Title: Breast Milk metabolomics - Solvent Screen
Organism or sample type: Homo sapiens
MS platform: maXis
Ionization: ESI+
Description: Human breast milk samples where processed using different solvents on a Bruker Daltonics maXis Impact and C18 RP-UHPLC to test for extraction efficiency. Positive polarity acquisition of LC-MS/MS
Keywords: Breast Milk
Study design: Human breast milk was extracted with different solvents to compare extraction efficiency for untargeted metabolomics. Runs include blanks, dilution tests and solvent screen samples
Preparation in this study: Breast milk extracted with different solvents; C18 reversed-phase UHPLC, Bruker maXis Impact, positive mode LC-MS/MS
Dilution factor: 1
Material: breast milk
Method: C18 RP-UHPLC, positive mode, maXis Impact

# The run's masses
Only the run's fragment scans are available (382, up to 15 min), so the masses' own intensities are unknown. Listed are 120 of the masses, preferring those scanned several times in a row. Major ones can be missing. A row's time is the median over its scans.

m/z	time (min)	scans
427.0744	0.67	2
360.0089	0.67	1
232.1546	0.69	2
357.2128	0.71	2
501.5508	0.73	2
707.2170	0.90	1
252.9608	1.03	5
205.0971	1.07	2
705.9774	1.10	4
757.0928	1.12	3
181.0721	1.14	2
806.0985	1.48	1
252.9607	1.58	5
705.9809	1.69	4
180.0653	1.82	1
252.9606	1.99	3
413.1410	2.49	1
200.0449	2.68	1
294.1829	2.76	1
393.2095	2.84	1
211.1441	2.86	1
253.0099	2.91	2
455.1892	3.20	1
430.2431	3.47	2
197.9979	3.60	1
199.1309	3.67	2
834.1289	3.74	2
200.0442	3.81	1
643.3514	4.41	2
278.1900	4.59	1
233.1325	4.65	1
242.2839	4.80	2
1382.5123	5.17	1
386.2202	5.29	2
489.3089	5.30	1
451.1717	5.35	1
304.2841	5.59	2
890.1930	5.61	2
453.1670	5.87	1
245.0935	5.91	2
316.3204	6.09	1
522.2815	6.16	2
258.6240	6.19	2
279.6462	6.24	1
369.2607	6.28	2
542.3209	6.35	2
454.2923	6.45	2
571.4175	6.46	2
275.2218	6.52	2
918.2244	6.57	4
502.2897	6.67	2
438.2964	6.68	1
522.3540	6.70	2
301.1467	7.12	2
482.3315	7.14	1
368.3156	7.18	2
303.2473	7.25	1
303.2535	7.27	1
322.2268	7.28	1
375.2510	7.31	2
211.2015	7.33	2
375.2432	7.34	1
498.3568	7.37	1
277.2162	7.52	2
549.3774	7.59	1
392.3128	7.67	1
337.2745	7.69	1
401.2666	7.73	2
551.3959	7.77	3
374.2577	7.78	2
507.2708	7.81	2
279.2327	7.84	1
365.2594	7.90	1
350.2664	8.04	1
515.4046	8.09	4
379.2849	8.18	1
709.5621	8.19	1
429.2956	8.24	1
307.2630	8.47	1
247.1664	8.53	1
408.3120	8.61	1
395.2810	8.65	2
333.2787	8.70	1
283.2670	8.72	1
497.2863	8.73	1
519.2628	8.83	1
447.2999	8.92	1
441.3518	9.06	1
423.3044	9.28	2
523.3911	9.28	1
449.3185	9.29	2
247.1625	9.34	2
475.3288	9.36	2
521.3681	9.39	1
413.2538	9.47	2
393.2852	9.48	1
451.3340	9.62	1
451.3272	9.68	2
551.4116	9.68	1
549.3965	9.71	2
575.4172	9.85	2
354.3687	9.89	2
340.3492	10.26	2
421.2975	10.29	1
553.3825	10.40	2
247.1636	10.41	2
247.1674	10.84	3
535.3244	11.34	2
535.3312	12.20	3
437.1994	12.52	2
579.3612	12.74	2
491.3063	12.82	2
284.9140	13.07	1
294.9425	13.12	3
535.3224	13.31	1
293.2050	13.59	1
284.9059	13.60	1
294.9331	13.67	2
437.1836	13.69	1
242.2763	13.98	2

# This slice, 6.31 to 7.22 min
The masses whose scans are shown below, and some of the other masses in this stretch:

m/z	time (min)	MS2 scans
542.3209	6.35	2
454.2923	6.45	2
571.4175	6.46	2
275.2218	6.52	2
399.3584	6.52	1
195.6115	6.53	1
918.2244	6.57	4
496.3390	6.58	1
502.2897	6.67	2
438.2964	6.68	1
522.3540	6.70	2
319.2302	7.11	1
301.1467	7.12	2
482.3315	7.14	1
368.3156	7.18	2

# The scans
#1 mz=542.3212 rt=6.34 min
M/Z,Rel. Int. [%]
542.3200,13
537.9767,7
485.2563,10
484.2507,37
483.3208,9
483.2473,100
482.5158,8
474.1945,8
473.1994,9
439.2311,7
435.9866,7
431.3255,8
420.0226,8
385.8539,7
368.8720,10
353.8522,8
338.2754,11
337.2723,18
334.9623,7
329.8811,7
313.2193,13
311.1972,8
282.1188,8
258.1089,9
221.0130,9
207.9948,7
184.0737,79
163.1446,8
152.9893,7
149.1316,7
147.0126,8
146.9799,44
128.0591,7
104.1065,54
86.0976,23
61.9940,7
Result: Probably LPC 20:5, C28H48NO7P, as [M+H]+.
Peak assignments: m/z 542.3200 C28H49NO7P+ precursor; m/z 483.3208 C27H48O5P+ (loss of CHNO2); m/z 483.2473 C25H40O7P+ (loss of C3H9N); m/z 337.2723 C21H37O3+; m/z 311.1972 C14H32O5P+; m/z 258.1089 C8H21NO6P+; m/z 149.1316 C11H17+; m/z 104.1065 C5H14NO+; m/z 86.0976 C5H12N+

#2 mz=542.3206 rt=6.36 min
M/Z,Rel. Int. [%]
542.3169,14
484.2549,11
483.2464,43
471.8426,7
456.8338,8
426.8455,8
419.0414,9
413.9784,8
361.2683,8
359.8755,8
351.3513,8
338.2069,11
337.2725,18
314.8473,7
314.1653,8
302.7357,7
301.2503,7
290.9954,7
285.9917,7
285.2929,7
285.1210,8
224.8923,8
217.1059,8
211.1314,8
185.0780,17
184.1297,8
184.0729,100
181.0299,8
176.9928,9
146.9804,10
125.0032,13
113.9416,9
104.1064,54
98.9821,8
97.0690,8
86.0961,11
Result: A weak lead: LPC 20:5, C28H48NO7P, [M+H]+.
Peak assignments: m/z 542.3169 C28H49NO7P+ precursor; m/z 483.2464 C25H40O7P+ (loss of C3H9N); m/z 338.2069 C15H33NO5P+; m/z 337.2725 C21H37O3+; m/z 301.2503 C21H33O+; m/z 211.1314 C12H19O3+; m/z 184.0729 C5H15NO4P+; m/z 176.9928 C5H6O5P+; m/z 104.1064 C5H14NO+; m/z 86.0961 C5H12N+

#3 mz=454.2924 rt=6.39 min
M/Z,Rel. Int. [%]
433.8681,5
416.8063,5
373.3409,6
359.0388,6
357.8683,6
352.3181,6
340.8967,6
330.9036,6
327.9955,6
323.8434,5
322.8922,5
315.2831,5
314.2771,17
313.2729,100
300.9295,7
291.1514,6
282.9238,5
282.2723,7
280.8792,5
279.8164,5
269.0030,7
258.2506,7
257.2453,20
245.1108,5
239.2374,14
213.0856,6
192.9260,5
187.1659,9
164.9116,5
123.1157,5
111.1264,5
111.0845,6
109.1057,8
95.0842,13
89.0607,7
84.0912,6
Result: LPE 16:0, C21H44NO7P, [M+H]+; lysophosphatidylethanolamine by its class-specific fragments. Branching and the place of the chain on the backbone are not determined.
Peak assignments: m/z 313.2729 C19H37O3+; m/z 257.2453 C16H33O2+; m/z 239.2374 C16H31O+; m/z 123.1157 C9H15+; m/z 95.0842 C7H11+; m/z 89.0607 C4H9O2+

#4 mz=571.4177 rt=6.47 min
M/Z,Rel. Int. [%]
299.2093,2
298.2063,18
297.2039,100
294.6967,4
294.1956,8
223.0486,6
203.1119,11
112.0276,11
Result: Ion formula C30H60NaO8+; adduct and structure open.

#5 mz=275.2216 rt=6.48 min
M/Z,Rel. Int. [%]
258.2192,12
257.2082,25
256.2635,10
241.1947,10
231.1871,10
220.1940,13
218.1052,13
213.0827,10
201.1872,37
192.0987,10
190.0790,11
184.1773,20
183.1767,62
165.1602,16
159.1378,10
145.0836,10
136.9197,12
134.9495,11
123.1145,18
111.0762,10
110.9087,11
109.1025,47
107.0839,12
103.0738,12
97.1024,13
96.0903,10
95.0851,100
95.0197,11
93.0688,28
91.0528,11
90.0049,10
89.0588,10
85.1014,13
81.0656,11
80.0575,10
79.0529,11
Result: Probably MG 12:0, C15H30O4, as [M+H]+.
Peak assignments: m/z 257.2082 C15H29O3+ (loss of H2O); m/z 159.1378 C9H19O2+; m/z 109.1025 C8H13+; m/z 107.0839 C8H11+; m/z 103.0738 C5H11O2+; m/z 97.1024 C7H13+; m/z 95.0851 C7H11+; m/z 93.0688 C7H9+; m/z 91.0528 C7H7+; m/z 85.1014 C6H13+; m/z 79.0529 C6H7+

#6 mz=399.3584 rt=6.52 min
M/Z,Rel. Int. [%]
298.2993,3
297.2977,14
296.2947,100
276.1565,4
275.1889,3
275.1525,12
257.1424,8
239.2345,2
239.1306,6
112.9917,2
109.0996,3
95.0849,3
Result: [M+H]+ of C23H46N2O3; probably pendecamaine, CCCCCCCCCCCCCCCC(=O)NCCC[N+](C)(C)CC(=O)[O-] or a near isomer. Class: Carboxylic acids and derivatives.
Peak assignments: m/z 296.2947 C19H38NO+

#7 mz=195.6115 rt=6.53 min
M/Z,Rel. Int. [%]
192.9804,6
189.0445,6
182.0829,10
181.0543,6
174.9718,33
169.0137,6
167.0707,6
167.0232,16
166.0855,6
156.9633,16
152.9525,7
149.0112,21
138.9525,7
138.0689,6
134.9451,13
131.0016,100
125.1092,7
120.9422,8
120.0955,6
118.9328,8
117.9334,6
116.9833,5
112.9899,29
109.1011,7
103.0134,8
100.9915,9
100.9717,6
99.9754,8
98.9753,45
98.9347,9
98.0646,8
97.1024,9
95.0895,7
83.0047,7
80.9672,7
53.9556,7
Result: Not annotated.

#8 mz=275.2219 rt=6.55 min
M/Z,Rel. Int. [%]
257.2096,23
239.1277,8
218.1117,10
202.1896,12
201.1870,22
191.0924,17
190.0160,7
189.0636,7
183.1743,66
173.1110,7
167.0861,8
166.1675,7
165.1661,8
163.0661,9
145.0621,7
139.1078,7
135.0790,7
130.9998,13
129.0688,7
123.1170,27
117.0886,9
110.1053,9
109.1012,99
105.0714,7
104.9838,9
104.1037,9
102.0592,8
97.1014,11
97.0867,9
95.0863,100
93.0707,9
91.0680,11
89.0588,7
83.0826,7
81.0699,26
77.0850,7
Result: A weak lead: MG 12:0, C15H30O4, [M+H]+.
Peak assignments: m/z 257.2096 C15H29O3+ (loss of H2O); m/z 183.1743 C12H23O+ (loss of C3H8O3); m/z 135.0790 C9H11O+; m/z 123.1170 C9H15+; m/z 109.1012 C8H13+; m/z 97.1014 C7H13+; m/z 95.0863 C7H11+; m/z 93.0707 C7H9+; m/z 81.0699 C6H9+

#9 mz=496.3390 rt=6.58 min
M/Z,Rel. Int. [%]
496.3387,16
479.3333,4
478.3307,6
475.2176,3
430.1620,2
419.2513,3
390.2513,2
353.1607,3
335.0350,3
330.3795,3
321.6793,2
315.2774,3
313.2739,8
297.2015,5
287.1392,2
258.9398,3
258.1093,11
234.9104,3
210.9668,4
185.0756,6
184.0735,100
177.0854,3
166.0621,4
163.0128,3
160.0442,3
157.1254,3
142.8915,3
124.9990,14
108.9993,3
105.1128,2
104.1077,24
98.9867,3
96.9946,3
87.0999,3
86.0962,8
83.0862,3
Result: Level 3: LPC 16:0 | C24H50NO7P | [M+H]+. Branching and the place of the chain on the backbone are not determined.
Peak assignments: m/z 496.3387 C24H51NO7P+ precursor; m/z 478.3307 C24H49NO6P+ (loss of H2O); m/z 313.2739 C19H37O3+; m/z 258.1093 C8H21NO6P+; m/z 184.0735 C5H15NO4P+; m/z 124.9990 C2H6O4P+; m/z 104.1077 C5H14NO+; m/z 86.0962 C5H12N+

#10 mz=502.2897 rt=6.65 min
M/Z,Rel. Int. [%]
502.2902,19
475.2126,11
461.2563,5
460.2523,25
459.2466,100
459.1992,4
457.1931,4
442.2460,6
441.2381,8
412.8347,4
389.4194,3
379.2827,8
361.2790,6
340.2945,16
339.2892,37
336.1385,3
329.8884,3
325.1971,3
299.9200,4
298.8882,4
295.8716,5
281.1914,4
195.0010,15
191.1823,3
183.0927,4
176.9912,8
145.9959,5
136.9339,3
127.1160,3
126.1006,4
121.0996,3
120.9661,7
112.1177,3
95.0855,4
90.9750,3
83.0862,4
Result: C23H46NO7P, [M+Na]+: LPE 18:1 or an isomer (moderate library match). Double-bond position and branching are not determined.
Peak assignments: m/z 502.2902 C23H46NNaO7P+ precursor; m/z 459.2466 C21H41NaO7P+ (loss of C2H5N); m/z 441.2381 C21H39NaO6P+ (loss of C2H7NO); m/z 379.2827 C21H40NaO4+; m/z 176.9912 C3H7NaO5P+; m/z 95.0855 C7H11+; m/z 83.0862 C6H11+

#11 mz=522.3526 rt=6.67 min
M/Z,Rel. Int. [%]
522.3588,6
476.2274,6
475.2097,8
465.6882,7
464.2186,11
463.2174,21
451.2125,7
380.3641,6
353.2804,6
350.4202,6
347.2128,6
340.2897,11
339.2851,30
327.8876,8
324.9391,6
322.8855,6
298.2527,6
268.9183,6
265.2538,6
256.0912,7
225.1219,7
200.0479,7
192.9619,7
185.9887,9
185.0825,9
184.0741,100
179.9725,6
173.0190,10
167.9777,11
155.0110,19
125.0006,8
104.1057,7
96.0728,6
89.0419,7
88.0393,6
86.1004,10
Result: LPC 18:1, C26H52NO7P, [M+H]+; lysophosphatidylcholine by its class-specific fragments. The chain is known only by its carbons and double bonds.
Peak assignments: m/z 522.3588 C26H53NO7P+ precursor; m/z 265.2538 C18H33O+; m/z 173.0190 C3H10O6P+; m/z 125.0006 C2H6O4P+; m/z 104.1057 C5H14NO+; m/z 88.0393 C3H6NO2+

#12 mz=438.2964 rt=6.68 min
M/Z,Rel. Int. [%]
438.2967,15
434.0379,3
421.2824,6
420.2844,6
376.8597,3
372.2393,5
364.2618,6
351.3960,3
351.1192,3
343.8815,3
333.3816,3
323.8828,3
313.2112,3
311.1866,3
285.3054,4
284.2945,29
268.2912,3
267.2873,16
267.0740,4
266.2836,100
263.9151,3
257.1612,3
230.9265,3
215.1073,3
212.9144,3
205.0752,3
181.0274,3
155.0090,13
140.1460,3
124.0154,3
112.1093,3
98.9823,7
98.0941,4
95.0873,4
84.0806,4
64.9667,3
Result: C21H45NO6P+; most likely C21H44NO6P as [M+H]+. No structure assigned.
Peak assignments: m/z 438.2967 C21H45NO6P+ precursor; m/z 420.2844 C21H43NO5P+ (loss of H2O); m/z 364.2618 C18H39NO4P+ (loss of C3H6O2); m/z 284.2945 C18H38NO+; m/z 266.2836 C18H36N+; m/z 155.0090 C3H8O5P+; m/z 84.0806 C5H10N+

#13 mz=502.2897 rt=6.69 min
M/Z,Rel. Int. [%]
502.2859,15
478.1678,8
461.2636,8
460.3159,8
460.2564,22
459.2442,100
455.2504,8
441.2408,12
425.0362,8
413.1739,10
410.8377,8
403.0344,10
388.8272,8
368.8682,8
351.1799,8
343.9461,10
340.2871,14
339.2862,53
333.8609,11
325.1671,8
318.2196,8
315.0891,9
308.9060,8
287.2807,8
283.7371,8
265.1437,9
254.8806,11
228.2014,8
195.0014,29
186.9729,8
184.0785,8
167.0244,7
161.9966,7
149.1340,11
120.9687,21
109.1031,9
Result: A weak lead: LPE 18:1, C23H46NO7P, [M+Na]+.
Peak assignments: m/z 502.2859 C23H46NNaO7P+ precursor; m/z 459.2442 C21H41NaO7P+ (loss of C2H5N); m/z 455.2504 C22H41NaO6P+ (loss of CH5NO); m/z 441.2408 C21H39NaO6P+ (loss of C2H7NO); m/z 265.1437 C15H21O4+; m/z 195.0014 C3H9NaO6P+; m/z 120.9687 C2H2O4P+

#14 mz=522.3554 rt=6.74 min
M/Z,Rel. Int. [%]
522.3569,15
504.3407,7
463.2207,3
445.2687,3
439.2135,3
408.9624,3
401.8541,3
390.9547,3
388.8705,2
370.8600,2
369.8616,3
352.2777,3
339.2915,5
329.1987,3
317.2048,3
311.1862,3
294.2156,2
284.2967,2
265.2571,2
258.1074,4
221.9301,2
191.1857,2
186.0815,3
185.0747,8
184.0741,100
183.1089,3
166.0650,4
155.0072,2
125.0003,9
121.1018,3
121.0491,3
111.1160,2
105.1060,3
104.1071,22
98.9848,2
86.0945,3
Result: LPC 18:1, C26H52NO7P, [M+H]+; lysophosphatidylcholine by its class-specific fragments. Double-bond position and branching are not determined.
Peak assignments: m/z 522.3569 C26H53NO7P+ precursor; m/z 504.3407 C26H51NO6P+ (loss of H2O); m/z 258.1074 C8H21NO6P+; m/z 166.0650 C12H8N+; m/z 125.0003 C2H6O4P+; m/z 104.1071 C5H14NO+

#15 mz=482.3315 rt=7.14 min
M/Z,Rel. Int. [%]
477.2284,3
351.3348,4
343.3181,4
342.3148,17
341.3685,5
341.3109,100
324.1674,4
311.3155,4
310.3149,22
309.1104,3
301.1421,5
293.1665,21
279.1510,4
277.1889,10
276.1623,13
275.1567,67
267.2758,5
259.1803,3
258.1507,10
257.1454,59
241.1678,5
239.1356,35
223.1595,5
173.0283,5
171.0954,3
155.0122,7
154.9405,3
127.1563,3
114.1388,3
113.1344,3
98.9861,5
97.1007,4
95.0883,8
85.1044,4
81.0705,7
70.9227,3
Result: Mass differences fit C2H8NO4P to 341.3109. By mass alone: 81.0705 C6H9+.

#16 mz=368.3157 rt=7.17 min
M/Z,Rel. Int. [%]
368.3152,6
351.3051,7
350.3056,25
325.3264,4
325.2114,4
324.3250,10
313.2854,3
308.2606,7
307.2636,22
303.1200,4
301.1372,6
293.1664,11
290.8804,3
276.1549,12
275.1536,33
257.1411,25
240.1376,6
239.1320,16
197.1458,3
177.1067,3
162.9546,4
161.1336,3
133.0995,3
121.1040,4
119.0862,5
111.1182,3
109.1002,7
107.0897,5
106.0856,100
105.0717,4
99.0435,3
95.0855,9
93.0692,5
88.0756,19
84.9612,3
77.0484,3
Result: A weak lead: FA 18:2 amide of diethanolamine, C22H41NO3, [M+H]+.
Peak assignments: m/z 368.3152 C22H42NO3+ precursor; m/z 350.3056 C22H40NO2+ (loss of H2O); m/z 324.3250 C21H42NO+ (loss of CO2); m/z 308.2606 C19H34NO2+ (loss of C3H8O); m/z 307.2636 C20H35O2+ (loss of C2H7NO); m/z 119.0862 C9H11+; m/z 109.1002 C8H13+; m/z 106.0856 C4H12NO2+; m/z 95.0855 C7H11+; m/z 93.0692 C7H9+; m/z 88.0756 C4H10NO+

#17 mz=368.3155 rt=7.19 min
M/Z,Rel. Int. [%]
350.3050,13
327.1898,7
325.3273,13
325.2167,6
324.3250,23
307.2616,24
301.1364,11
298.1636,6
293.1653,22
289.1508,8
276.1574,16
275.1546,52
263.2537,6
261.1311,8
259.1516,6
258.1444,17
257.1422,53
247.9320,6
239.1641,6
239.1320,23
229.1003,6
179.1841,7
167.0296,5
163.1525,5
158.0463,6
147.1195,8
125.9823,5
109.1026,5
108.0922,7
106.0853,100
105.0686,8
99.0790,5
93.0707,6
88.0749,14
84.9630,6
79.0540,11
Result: A weak lead: FA 18:2 amide of diethanolamine, C22H41NO3, [M+H]+. Some main peaks are unassigned, so the spectrum may be mixed.

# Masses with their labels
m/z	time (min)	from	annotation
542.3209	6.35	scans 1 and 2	likely LPC 20:5, C28H48NO7P [M+H]+
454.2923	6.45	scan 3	LPE 16:0, C21H44NO7P [M+H]+
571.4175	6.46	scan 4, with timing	probably [2M+Na]+ of the molecule that gives 275.2218 (likely MG 12:0)
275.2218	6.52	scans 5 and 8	likely MG 12:0, C15H30O4 [M+H]+
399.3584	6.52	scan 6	likely pendecamaine or an isomer, C23H46N2O3 [M+H]+, usually a lab contaminant
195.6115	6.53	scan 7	unassigned
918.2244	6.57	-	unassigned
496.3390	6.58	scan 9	LPC 16:0, C24H50NO7P [M+H]+
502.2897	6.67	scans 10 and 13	tentatively LPE 18:1 or an isomer, C23H46NO7P [M+Na]+
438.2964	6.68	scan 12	probably C21H44NO6P [M+H]+
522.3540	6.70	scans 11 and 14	LPC 18:1, C26H52NO7P [M+H]+
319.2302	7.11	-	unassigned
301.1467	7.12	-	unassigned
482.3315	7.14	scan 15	unassigned
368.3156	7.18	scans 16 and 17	tentatively FA 18:2 amide of diethanolamine, C22H41NO3 [M+H]+, usually a lab contaminant

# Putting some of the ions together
- At 6.52 min, 2 masses probably come from one molecule, likely MG 12:0 (C15H30O4): 275.2218 [M+H]+ and 571.4175 [2M+Na]+.